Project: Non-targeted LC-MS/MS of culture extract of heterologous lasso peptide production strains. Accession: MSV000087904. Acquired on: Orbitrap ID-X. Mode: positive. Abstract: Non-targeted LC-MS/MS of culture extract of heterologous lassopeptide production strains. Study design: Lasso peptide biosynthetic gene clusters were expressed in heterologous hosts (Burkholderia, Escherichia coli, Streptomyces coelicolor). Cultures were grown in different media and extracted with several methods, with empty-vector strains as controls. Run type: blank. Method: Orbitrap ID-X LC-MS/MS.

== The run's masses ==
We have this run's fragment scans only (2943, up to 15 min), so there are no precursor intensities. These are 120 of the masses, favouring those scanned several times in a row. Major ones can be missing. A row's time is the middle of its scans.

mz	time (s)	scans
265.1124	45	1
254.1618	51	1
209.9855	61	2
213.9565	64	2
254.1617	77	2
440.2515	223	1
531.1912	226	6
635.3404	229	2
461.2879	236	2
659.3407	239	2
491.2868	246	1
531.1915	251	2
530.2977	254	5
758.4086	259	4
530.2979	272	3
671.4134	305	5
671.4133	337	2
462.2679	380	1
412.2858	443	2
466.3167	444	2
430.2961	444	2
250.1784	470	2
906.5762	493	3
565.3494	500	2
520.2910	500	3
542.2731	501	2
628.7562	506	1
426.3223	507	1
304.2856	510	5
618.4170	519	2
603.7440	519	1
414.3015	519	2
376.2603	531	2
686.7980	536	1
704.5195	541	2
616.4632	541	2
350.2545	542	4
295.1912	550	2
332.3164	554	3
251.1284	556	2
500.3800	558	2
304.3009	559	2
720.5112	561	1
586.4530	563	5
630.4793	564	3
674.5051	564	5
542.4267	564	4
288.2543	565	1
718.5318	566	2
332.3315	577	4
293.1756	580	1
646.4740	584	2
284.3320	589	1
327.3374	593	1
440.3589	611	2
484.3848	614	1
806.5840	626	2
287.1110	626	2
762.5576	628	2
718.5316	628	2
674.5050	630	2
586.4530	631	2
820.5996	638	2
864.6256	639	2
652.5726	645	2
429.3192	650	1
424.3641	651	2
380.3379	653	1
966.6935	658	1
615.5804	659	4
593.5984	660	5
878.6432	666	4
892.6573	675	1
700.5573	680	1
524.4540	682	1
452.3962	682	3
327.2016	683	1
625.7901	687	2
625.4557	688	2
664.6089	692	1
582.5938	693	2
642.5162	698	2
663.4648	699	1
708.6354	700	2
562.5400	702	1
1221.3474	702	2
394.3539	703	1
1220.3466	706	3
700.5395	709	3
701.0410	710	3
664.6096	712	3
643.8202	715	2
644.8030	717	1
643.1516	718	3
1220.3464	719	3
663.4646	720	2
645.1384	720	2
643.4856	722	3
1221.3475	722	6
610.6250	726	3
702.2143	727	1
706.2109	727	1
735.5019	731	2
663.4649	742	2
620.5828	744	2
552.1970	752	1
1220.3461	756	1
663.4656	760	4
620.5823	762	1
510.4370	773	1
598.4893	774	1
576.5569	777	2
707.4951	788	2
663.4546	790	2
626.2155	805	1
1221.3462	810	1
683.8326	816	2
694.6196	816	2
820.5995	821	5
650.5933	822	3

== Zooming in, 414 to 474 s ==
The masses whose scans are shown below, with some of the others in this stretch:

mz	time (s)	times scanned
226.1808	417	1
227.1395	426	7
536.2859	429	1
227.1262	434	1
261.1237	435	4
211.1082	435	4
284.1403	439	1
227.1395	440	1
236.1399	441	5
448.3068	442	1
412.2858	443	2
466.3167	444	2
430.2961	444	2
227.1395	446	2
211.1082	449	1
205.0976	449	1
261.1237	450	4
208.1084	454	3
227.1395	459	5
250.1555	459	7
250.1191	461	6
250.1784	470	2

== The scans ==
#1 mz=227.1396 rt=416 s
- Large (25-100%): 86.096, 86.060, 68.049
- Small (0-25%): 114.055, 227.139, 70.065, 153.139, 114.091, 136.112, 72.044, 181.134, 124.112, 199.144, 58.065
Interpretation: [M+H]+, C11H18N2O3, C(C)(C)CC1NC(=O)C2CC(O)CN2C1=O, cyclo(L-Leu-L-4-Hyp) [level 2] Isomers are not excluded.
Assigned peaks:
58.065 C3H8N+
68.049 C4H6N+
70.065 C4H8N+
72.044 C3H6NO+
86.060 C4H8NO+
86.096 C5H12N+
114.055 C5H8NO2+
114.091 C6H12NO+
124.112 C8H14N+
136.112 C9H14N+ (C2H5NO3 lost)
153.139 C9H17N2+ (C2H2O3 lost)
181.134 C10H17N2O+ (CH2O2 lost)
199.144 C10H19N2O2+ (CO lost)
227.139 C11H19N2O3+ precursor

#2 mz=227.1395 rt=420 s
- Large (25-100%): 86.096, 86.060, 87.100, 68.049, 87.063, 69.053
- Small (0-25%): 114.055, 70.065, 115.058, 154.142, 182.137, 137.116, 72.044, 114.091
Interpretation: C11H19N2O3+; most likely C11H18N2O3 as [M+H]+. No structure assigned. Likely class: Carboxylic acids and derivatives.
Assigned peaks:
68.049 C4H6N+
70.065 C4H8N+
72.044 C3H6NO+
86.060 C4H8NO+
86.096 C5H12N+
114.055 C5H8NO2+
114.091 C6H12NO+
Candidates for C11H18N2O3 [M+H]+, with the chance of each:
CC(C)CC1NC(=O)C2C(O)CCN2C1=O (0.09)
CC(C)CC1N=C(O)C2CCC(O)N2C1=O (0.07)
cyclo(2-Hydroxy-Pro-Leu), CC(C)CC1NC(=O)C2(O)CCCN2C1=O (0.04)
cyclo(L-Leu-L-4-Hyp), CC(C)CC1NC(=O)C2CC(O)CN2C1=O (0.03)
none of these (0.77)

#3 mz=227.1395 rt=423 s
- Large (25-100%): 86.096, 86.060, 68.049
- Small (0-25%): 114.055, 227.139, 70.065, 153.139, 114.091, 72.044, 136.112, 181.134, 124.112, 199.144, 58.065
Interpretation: [M+H]+ of cyclo(L-Leu-L-4-Hyp) (C11H18N2O3); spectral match. CC(C)CC1NC(=O)C2CC(O)CN2C1=O Isomers are not excluded. Compound class: Carboxylic acids and derivatives.
Assigned peaks:
58.065 C3H8N+
68.049 C4H6N+
70.065 C4H8N+
72.044 C3H6NO+
86.060 C4H8NO+
86.096 C5H12N+
114.055 C5H8NO2+
114.091 C6H12NO+
124.112 C8H14N+
136.112 C9H14N+ (C2H5NO3 lost)
153.139 C9H17N2+ (C2H2O3 lost)
181.134 C10H17N2O+ (CH2O2 lost)
199.144 C10H19N2O2+ (CO lost)
227.139 C11H19N2O3+ precursor

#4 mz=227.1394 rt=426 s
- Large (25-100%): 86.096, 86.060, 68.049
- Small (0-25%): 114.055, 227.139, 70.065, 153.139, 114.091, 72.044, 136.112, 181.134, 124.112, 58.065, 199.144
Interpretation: Putatively cyclo(L-Leu-L-4-Hyp) (C11H18N2O3, [M+H]+): CC(C)CC1NC(=O)C2CC(O)CN2C1=O No standard was run, so an isomer is possible. Class: Organic acids and derivatives > Carboxylic acids and derivatives.
Assigned peaks:
58.065 C3H8N+
68.049 C4H6N+
70.065 C4H8N+
72.044 C3H6NO+
86.060 C4H8NO+
86.096 C5H12N+
114.055 C5H8NO2+
114.091 C6H12NO+
124.112 C8H14N+
136.112 C9H14N+ (C2H5NO3 lost)
153.139 C9H17N2+ (C2H2O3 lost)
181.134 C10H17N2O+ (CH2O2 lost)
199.144 C10H19N2O2+ (CO lost)
227.139 C11H19N2O3+ precursor

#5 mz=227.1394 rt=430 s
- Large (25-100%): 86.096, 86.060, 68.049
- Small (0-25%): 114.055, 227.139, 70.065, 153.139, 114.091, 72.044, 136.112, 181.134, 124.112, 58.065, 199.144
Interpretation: Neutral formula C11H18N2O3 ([M+H]+); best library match cyclo(L-Leu-L-4-Hyp), SMILES CC(C)CC1NC(=O)C2CC(O)CN2C1=O. Isomers are not excluded. Class: Organic acids and derivatives / Carboxylic acids and derivatives.
Assigned peaks:
58.065 C3H8N+
68.049 C4H6N+
70.065 C4H8N+
72.044 C3H6NO+
86.060 C4H8NO+
86.096 C5H12N+
114.055 C5H8NO2+
114.091 C6H12NO+
124.112 C8H14N+
136.112 C9H14N+ (C2H5NO3 lost)
153.139 C9H17N2+ (C2H2O3 lost)
181.134 C10H17N2O+ (CH2O2 lost)
199.144 C10H19N2O2+ (CO lost)
227.139 C11H19N2O3+ precursor

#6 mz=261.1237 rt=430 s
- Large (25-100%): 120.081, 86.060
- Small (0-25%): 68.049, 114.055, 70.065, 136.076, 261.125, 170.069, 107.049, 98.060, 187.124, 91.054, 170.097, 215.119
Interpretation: C14H17N2O3+; most likely C14H16N2O3 as [M+H]+. No structure assigned. Likely class: Carboxylic acids and derivatives.
Assigned peaks:
68.049 C4H6N+
70.065 C4H8N+
86.060 C4H8NO+
107.049 C7H7O+
114.055 C5H8NO2+
120.081 C8H10N+
136.076 C8H10NO+
261.125 C14H17N2O3+ precursor

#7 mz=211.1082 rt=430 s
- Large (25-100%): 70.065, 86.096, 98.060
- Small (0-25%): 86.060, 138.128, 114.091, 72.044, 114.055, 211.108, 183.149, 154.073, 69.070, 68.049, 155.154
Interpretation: C10H15N2O3+; most likely C10H14N2O3 as [M+H]+. No structure assigned. Likely class: Carboxylic acids and derivatives.
Assigned peaks:
70.065 C4H8N+
72.044 C3H6NO+
86.060 C4H8NO+
86.096 C5H12N+
98.060 C5H8NO+
114.091 C6H12NO+ (C4H3NO2 lost)
211.108 C10H15N2O3+ precursor
Candidates for C10H14N2O3 [M+H]+, with the chance of each:
Cyclic-Pro-hyp, O=C1C2CC(O)CN2C(=O)C2CCCN12 (0.35)
none of these (0.65)

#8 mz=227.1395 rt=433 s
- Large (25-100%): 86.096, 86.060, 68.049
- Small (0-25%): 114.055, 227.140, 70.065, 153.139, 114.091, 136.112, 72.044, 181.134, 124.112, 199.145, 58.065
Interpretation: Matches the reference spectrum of cyclo(L-Leu-L-4-Hyp). Formula C11H18N2O3, ion [M+H]+, structure CC(C)CC1NC(=O)C2CC(O)CN2C1=O. Stereochemistry is not determined. Belongs to Organic acids and derivatives / Carboxylic acids and derivatives.
Assigned peaks:
58.065 C3H8N+
68.049 C4H6N+
70.065 C4H8N+
72.044 C3H6NO+
86.060 C4H8NO+
86.096 C5H12N+
114.055 C5H8NO2+
114.091 C6H12NO+
124.112 C8H14N+
136.112 C9H14N+ (C2H5NO3 lost)
153.139 C9H17N2+ (C2H2O3 lost)
181.134 C10H17N2O+ (CH2O2 lost)
199.145 C10H19N2O2+ (CO lost)
227.140 C11H19N2O3+ precursor

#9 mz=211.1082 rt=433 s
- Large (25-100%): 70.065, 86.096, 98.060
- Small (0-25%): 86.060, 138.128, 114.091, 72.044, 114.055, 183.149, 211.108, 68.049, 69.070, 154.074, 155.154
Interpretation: C10H15N2O3+; most likely C10H14N2O3 as [M+H]+. No structure assigned. Likely class: Carboxylic acids and derivatives.
Assigned peaks:
70.065 C4H8N+
72.044 C3H6NO+
86.060 C4H8NO+
86.096 C5H12N+
98.060 C5H8NO+
114.091 C6H12NO+ (C4H3NO2 lost)
211.108 C10H15N2O3+ precursor
Candidates for C10H14N2O3 [M+H]+, with the chance of each:
Cyclic-Pro-hyp, O=C1C2CC(O)CN2C(=O)C2CCCN12 (0.35)
none of these (0.65)

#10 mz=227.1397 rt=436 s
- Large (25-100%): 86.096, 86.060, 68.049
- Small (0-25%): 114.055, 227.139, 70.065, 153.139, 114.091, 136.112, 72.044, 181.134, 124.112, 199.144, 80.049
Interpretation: C11H18N2O3, seen as [M+H]+. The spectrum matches cyclo(L-Leu-L-4-Hyp), OC1CC2C(=O)NC(CC(C)C)C(=O)N2C1 (MSI level 2). No standard was run, so an isomer is possible. (Carboxylic acids and derivatives).
Assigned peaks:
68.049 C4H6N+
70.065 C4H8N+
72.044 C3H6NO+
80.049 C5H6N+
86.060 C4H8NO+
86.096 C5H12N+
114.055 C5H8NO2+
114.091 C6H12NO+
124.112 C8H14N+
136.112 C9H14N+ (C2H5NO3 lost)
153.139 C9H17N2+ (C2H2O3 lost)
181.134 C10H17N2O+ (CH2O2 lost)
199.144 C10H19N2O2+ (CO lost)
227.139 C11H19N2O3+ precursor

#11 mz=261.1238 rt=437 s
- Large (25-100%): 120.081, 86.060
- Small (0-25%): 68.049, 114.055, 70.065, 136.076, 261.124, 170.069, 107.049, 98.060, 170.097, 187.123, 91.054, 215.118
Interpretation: C14H17N2O3+; most likely C14H16N2O3 as [M+H]+. No structure assigned. Likely class: Carboxylic acids and derivatives.
Assigned peaks:
68.049 C4H6N+
70.065 C4H8N+
86.060 C4H8NO+
107.049 C7H7O+
114.055 C5H8NO2+
120.081 C8H10N+
136.076 C8H10NO+
261.124 C14H17N2O3+ precursor

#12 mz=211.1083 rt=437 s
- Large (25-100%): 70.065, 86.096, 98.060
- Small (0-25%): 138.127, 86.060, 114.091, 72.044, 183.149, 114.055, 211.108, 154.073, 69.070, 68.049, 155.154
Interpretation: C10H15N2O3+; most likely C10H14N2O3 as [M+H]+. No structure assigned. Likely class: Carboxylic acids and derivatives.
Assigned peaks:
70.065 C4H8N+
72.044 C3H6NO+
86.060 C4H8NO+
86.096 C5H12N+
98.060 C5H8NO+
114.091 C6H12NO+ (C4H3NO2 lost)
211.108 C10H15N2O3+ precursor
Candidates for C10H14N2O3 [M+H]+, with the chance of each:
Cyclic-Pro-hyp, O=C1C2CC(O)CN2C(=O)C2CCCN12 (0.35)
none of these (0.65)

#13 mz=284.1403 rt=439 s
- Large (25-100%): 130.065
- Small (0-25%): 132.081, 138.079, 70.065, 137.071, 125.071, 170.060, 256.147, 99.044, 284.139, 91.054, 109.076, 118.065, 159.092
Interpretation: Tentative: cyclo(L-Trp-L-Pro) (C16H17N3O2, [M+H]+), O=C1NC(Cc2c[nH]c3ccccc23)C(=O)N2CCCC12, or a close isomer. Class: Organic acids and derivatives > Carboxylic acids and derivatives.
Assigned peaks:
70.065 C4H8N+
125.071 C6H9N2O+
130.065 C9H8N+
132.081 C9H10N+
159.092 C10H11N2+
170.060 C11H8NO+
284.139 C16H18N3O2+ precursor

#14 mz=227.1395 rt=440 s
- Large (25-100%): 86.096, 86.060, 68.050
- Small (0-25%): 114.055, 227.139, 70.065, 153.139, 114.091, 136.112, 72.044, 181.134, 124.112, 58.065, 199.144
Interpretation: C11H18N2O3, seen as [M+H]+. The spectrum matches cyclo(L-Leu-L-4-Hyp), CC(C)CC1NC(=O)C2CC(O)CN2C1=O (MSI level 2). Regioisomers cannot be ruled out by MS2.
Assigned peaks:
58.065 C3H8N+
68.050 C4H6N+
70.065 C4H8N+
72.044 C3H6NO+
86.060 C4H8NO+
86.096 C5H12N+
114.055 C5H8NO2+
114.091 C6H12NO+
124.112 C8H14N+
136.112 C9H14N+ (C2H5NO3 lost)
153.139 C9H17N2+ (C2H2O3 lost)
181.134 C10H17N2O+ (CH2O2 lost)
199.144 C10H19N2O2+ (CO lost)
227.139 C11H19N2O3+ precursor

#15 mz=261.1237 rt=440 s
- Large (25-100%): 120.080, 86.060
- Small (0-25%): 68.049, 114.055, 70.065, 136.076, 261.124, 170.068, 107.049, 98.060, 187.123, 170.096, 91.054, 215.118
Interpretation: C14H17N2O3+; most likely C14H16N2O3 as [M+H]+. No structure assigned.
Assigned peaks:
68.049 C4H6N+
70.065 C4H8N+
86.060 C4H8NO+
107.049 C7H7O+
114.055 C5H8NO2+
120.080 C8H10N+
136.076 C8H10NO+
261.124 C14H17N2O3+ precursor

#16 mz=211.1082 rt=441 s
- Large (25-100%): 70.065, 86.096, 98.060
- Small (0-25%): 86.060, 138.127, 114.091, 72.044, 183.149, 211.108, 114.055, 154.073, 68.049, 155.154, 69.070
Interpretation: C10H15N2O3+; most likely C10H14N2O3 as [M+H]+. No structure assigned. Likely class: Carboxylic acids and derivatives.
Assigned peaks:
70.065 C4H8N+
72.044 C3H6NO+
86.060 C4H8NO+
86.096 C5H12N+
98.060 C5H8NO+
114.091 C6H12NO+ (C4H3NO2 lost)
211.108 C10H15N2O3+ precursor
Candidates for C10H14N2O3 [M+H]+, with the chance of each:
Cyclic-Pro-hyp, O=C1C2CC(O)CN2C(=O)C2CCCN12 (0.35)
none of these (0.65)

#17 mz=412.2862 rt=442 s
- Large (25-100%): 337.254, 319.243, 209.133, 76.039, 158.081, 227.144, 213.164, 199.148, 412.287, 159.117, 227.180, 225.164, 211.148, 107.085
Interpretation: Ion formula C26H38NO3+; adduct and structure open. Likely class: Steroids and steroid derivatives. Possibly formed in the source.
Assigned peaks:
76.039 C2H6NO2+
107.085 C8H11+
158.081 C7H12NO3+
159.117 C12H15+
199.148 C15H19+
209.133 C16H17+
211.148 C16H19+
213.164 C16H21+
225.164 C17H21+
227.144 C16H19O+
227.180 C17H23+
337.254 C24H33O+ (C2H5NO2 lost)
412.287 C26H38NO3+ precursor

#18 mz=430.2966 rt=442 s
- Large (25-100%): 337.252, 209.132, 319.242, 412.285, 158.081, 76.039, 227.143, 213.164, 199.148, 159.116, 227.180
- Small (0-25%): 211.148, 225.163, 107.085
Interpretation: Neutral formula C26H43NO6 ([M+H-2H2O]+); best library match glycocholic acid, SMILES CC(CCC(=O)NCC(=O)O)C1CCC2C3C(O)CC4CC(O)CCC4(C)C3CC(O)C12C.
Assigned peaks:
76.039 C2H6NO2+
107.085 C8H11+
158.081 C7H12NO3+ from *C(C)CCC(=O)NCC(=O)O
159.116 C12H15+
199.148 C15H19+
209.132 C16H17+
211.148 C16H19+
213.164 C16H21+
225.163 C17H21+
227.143 C16H19O+
227.180 C17H23+
319.242 C24H31+
337.252 C24H33O+ (C2H7NO3 lost)
412.285 C26H38NO3+ (H2O lost)

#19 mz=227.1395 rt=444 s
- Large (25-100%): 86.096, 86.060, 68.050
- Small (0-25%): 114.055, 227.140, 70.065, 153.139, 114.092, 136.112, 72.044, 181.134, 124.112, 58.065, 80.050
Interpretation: [M+H]+ of cyclo(L-Leu-L-4-Hyp) (C11H18N2O3); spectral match. CC(C)CC1NC(=O)C2CC(O)CN2C1=O Regioisomers cannot be ruled out by MS2.
Assigned peaks:
58.065 C3H8N+
68.050 C4H6N+
70.065 C4H8N+
72.044 C3H6NO+
80.050 C5H6N+
86.060 C4H8NO+
86.096 C5H12N+
114.055 C5H8NO2+
114.092 C6H12NO+
124.112 C8H14N+
136.112 C9H14N+ (C2H5NO3 lost)
153.139 C9H17N2+ (C2H2O3 lost)
181.134 C10H17N2O+ (CH2O2 lost)
227.140 C11H19N2O3+ precursor

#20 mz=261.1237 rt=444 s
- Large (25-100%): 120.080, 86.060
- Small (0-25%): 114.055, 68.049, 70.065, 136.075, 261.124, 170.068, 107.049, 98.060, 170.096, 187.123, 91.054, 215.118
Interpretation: C14H17N2O3+; most likely C14H16N2O3 as [M+H]+. No structure assigned.
Assigned peaks:
68.049 C4H6N+
70.065 C4H8N+
86.060 C4H8NO+
107.049 C7H7O+
114.055 C5H8NO2+
120.080 C8H10N+
136.075 C8H10NO+
261.124 C14H17N2O3+ precursor

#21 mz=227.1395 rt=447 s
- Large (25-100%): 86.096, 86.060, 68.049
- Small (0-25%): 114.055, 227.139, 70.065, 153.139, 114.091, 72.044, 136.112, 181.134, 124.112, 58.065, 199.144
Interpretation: C11H18N2O3, seen as [M+H]+. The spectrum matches cyclo(L-Leu-L-4-Hyp), CC(C)CC1NC(=O)C2CC(O)CN2C1=O (MSI level 2). Stereochemistry is not determined.
Assigned peaks:
58.065 C3H8N+
68.049 C4H6N+
70.065 C4H8N+
72.044 C3H6NO+
86.060 C4H8NO+
86.096 C5H12N+
114.055 C5H8NO2+
114.091 C6H12NO+
124.112 C8H14N+
136.112 C9H14N+ (C2H5NO3 lost)
153.139 C9H17N2+ (C2H2O3 lost)
181.134 C10H17N2O+ (CH2O2 lost)
199.144 C10H19N2O2+ (CO lost)
227.139 C11H19N2O3+ precursor

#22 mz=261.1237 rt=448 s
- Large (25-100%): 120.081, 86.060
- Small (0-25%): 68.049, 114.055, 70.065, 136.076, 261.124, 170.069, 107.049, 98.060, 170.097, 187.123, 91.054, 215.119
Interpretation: C14H17N2O3+; most likely C14H16N2O3 as [M+H]+. No structure assigned. Likely class: Carboxylic acids and derivatives.
Assigned peaks:
68.049 C4H6N+
70.065 C4H8N+
86.060 C4H8NO+
114.055 C5H8NO2+
120.081 C8H10N+
136.076 C8H10NO+
261.124 C14H17N2O3+ precursor

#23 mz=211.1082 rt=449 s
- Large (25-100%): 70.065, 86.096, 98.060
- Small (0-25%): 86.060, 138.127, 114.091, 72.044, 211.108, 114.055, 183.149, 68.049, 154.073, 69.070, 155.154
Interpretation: C10H15N2O3+; most likely C10H14N2O3 as [M+H]+. No structure assigned. Likely class: Carboxylic acids and derivatives.
Assigned peaks:
70.065 C4H8N+
72.044 C3H6NO+
86.060 C4H8NO+
86.096 C5H12N+
98.060 C5H8NO+
114.091 C6H12NO+ (C4H3NO2 lost)
211.108 C10H15N2O3+ precursor
Candidates for C10H14N2O3 [M+H]+, with the chance of each:
Cyclic-Pro-hyp, O=C1C2CC(O)CN2C(=O)C2CCCN12 (0.35)
none of these (0.65)

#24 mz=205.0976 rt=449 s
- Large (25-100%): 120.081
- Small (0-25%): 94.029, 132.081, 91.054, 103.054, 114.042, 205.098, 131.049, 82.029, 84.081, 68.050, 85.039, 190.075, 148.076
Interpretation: C11H13N2O2+; most likely C11H12N2O2 as [M+H]+. No structure assigned.
Assigned peaks:
82.029 C4H4NO+
91.054 C7H7+
94.029 C5H4NO+
103.054 C8H7+
120.081 C8H10N+ (C3H3NO2 lost)
131.049 C9H7O+ (C2H6N2O lost)
132.081 C9H10N+ (C2H3NO2 lost)
205.098 C11H13N2O2+ precursor
Candidates for C11H12N2O2 [M+H]+, with the chance of each:
O=C1CNC(=O)C(Cc2ccccc2)N1 (0.34)
none of these (0.66)

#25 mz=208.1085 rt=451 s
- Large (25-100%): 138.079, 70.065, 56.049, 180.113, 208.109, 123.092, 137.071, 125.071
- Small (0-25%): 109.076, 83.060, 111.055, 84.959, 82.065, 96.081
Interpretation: Ion formula probably C10H14N3O2+.
Assigned peaks:
56.049 C3H6N+
70.065 C4H8N+
82.065 C5H8N+
83.060 C4H7N2+
96.081 C6H10N+
109.076 C6H9N2+ (C4H5NO2 lost)
111.055 C5H7N2O+ (C5H7NO lost)
123.092 C7H11N2+ (C3H3NO2 lost)
125.071 C6H9N2O+ (C4H5NO lost)
137.071 C7H9N2O+ (C3H5NO lost)
138.079 C7H10N2O+•
180.113 C9H14N3O+ (CO lost)
208.109 C10H14N3O2+ precursor

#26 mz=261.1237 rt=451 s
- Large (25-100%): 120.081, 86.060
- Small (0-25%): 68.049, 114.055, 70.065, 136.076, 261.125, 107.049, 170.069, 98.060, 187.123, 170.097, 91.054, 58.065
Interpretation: C14H17N2O3+; most likely C14H16N2O3 as [M+H]+. No structure assigned. Likely class: Carboxylic acids and derivatives.
Assigned peaks:
68.049 C4H6N+
70.065 C4H8N+
86.060 C4H8NO+
107.049 C7H7O+
114.055 C5H8NO2+
120.081 C8H10N+
136.076 C8H10NO+
261.125 C14H17N2O3+ precursor

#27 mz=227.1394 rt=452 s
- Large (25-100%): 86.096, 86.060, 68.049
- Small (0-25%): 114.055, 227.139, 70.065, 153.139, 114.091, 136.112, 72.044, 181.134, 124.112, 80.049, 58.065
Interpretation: Level 2: cyclo(L-Leu-L-4-Hyp) | C11H18N2O3 | [M+H]+ | CC(C)CC1NC(=O)C2CC(O)CN2C1=O Stereochemistry is not determined. Compound class: Carboxylic acids and derivatives.
Assigned peaks:
58.065 C3H8N+
68.049 C4H6N+
70.065 C4H8N+
72.044 C3H6NO+
80.049 C5H6N+
86.060 C4H8NO+
86.096 C5H12N+
114.055 C5H8NO2+
114.091 C6H12NO+
124.112 C8H14N+
136.112 C9H14N+ (C2H5NO3 lost)
153.139 C9H17N2+ (C2H2O3 lost)
181.134 C10H17N2O+ (CH2O2 lost)
227.139 C11H19N2O3+ precursor

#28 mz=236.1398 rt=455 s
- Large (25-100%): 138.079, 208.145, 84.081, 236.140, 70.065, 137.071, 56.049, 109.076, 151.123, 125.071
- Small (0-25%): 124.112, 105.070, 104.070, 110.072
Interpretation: Ion formula probably C12H18N3O2+. This spectrum alone may not be enough to confirm it.
Assigned peaks:
56.049 C3H6N+
70.065 C4H8N+
84.081 C5H10N+
104.070 C4H10NO2+
105.070 C8H9+
109.076 C6H9N2+
110.072 C5H8N3+
124.112 C8H14N+
125.071 C6H9N2O+
137.071 C7H9N2O+ (C5H9NO lost)
138.079 C7H10N2O+•
151.123 C9H15N2+ (C3H3NO2 lost)
208.145 C11H18N3O+ (CO lost)
236.140 C12H18N3O2+ precursor

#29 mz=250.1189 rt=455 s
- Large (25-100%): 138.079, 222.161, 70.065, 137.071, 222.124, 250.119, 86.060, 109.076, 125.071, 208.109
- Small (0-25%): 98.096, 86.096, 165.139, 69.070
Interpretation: Mass differences fit CO to 222.124, C2H2O to 208.109. Fragments with one fitting formula: 137.071 C7H9N2O+, 125.071 C6H9N2O+, 109.076 C6H9N2+, 98.096 C6H12N+, 86.096 C5H12N+, 86.060 C4H8NO+, 70.065 C4H8N+, 69.070 C5H9+. Commonly read as 86.096 (leucine or isoleucine immonium), 70.065 (proline immonium), though other structures fit.

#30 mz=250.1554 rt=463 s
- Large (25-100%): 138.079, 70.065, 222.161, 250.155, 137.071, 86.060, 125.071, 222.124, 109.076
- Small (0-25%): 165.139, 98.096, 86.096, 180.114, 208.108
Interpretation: Ion formula probably C13H20N3O2+.
Assigned peaks:
70.065 C4H8N+
86.060 C4H8NO+
86.096 C5H12N+
98.096 C6H12N+
109.076 C6H9N2+
125.071 C6H9N2O+
137.071 C7H9N2O+
138.079 C7H10N2O+•
165.139 C10H17N2+ (C3H3NO2 lost)
180.114 C9H14N3O+ (C4H6O lost)
208.108 C10H14N3O2+ (C3H6 lost)
222.124 C11H16N3O2+ (C2H4 lost)
222.161 C12H20N3O+ (CO lost)
250.155 C13H20N3O2+ precursor

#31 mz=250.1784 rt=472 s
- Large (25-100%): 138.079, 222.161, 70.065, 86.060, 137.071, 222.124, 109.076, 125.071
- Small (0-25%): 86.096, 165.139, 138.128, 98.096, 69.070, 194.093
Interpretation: Ion formula C13H25NNaO2+; adduct and structure open. This ion alone may not settle the call.

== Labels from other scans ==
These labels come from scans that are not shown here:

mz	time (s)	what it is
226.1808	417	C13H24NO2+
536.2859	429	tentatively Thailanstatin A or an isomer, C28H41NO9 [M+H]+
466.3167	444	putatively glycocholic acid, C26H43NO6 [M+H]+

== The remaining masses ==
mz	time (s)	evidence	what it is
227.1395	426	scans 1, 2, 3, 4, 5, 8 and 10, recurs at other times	putatively cyclo(L-Leu-L-4-Hyp) or an isomer, C11H18N2O3 [M+H]+ (perhaps background, or a peak's tail)
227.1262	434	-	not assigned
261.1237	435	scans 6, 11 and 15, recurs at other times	probably C14H16N2O3 [M+H]+ (perhaps background, or a peak's tail)
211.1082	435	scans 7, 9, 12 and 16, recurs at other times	probably C10H14N2O3 [M+H]+ (perhaps background, or a peak's tail)
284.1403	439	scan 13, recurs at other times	tentatively cyclo(L-Trp-L-Pro) or an isomer, C16H17N3O2 [M+H]+ (perhaps background, or a peak's tail)
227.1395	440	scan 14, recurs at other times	putatively cyclo(L-Leu-L-4-Hyp) or an isomer, C11H18N2O3 [M+H]+ (perhaps background, or a peak's tail)
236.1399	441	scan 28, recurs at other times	tentatively C12H18N3O2+ (perhaps background, or a peak's tail)
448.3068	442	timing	probably [M+H-H2O]+ of the molecule that gives 466.3167 (putatively glycocholic acid)
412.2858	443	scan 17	C26H38NO3+
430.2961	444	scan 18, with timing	probably [M+H-2H2O]+ of the molecule that gives 466.3167 (putatively glycocholic acid)
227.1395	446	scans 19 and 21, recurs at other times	putatively cyclo(L-Leu-L-4-Hyp) or an isomer, C11H18N2O3 [M+H]+ (perhaps background, or a peak's tail)
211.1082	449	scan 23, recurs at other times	probably C10H14N2O3 [M+H]+ (perhaps background, or a peak's tail)
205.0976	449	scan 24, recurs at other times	probably C11H12N2O2 [M+H]+ (perhaps background, or a peak's tail)
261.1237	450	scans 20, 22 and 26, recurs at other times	probably C14H16N2O3 [M+H]+ (perhaps background, or a peak's tail)
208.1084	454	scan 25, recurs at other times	tentatively C10H14N3O2+ (perhaps background, or a peak's tail)
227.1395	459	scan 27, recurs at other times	putatively cyclo(L-Leu-L-4-Hyp) or an isomer, C11H18N2O3 [M+H]+ (perhaps background, or a peak's tail)
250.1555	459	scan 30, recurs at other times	tentatively C13H20N3O2+ (perhaps background, or a peak's tail)
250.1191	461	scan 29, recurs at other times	not assigned (perhaps background, or a peak's tail)
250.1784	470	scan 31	probably C13H25NNaO2+

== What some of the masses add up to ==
- At 444 s, 3 masses probably come from one molecule, putatively glycocholic acid (C26H43NO6): 466.3167 [M+H]+, 448.3068 [M+H-H2O]+ and 430.2961 [M+H-2H2O]+.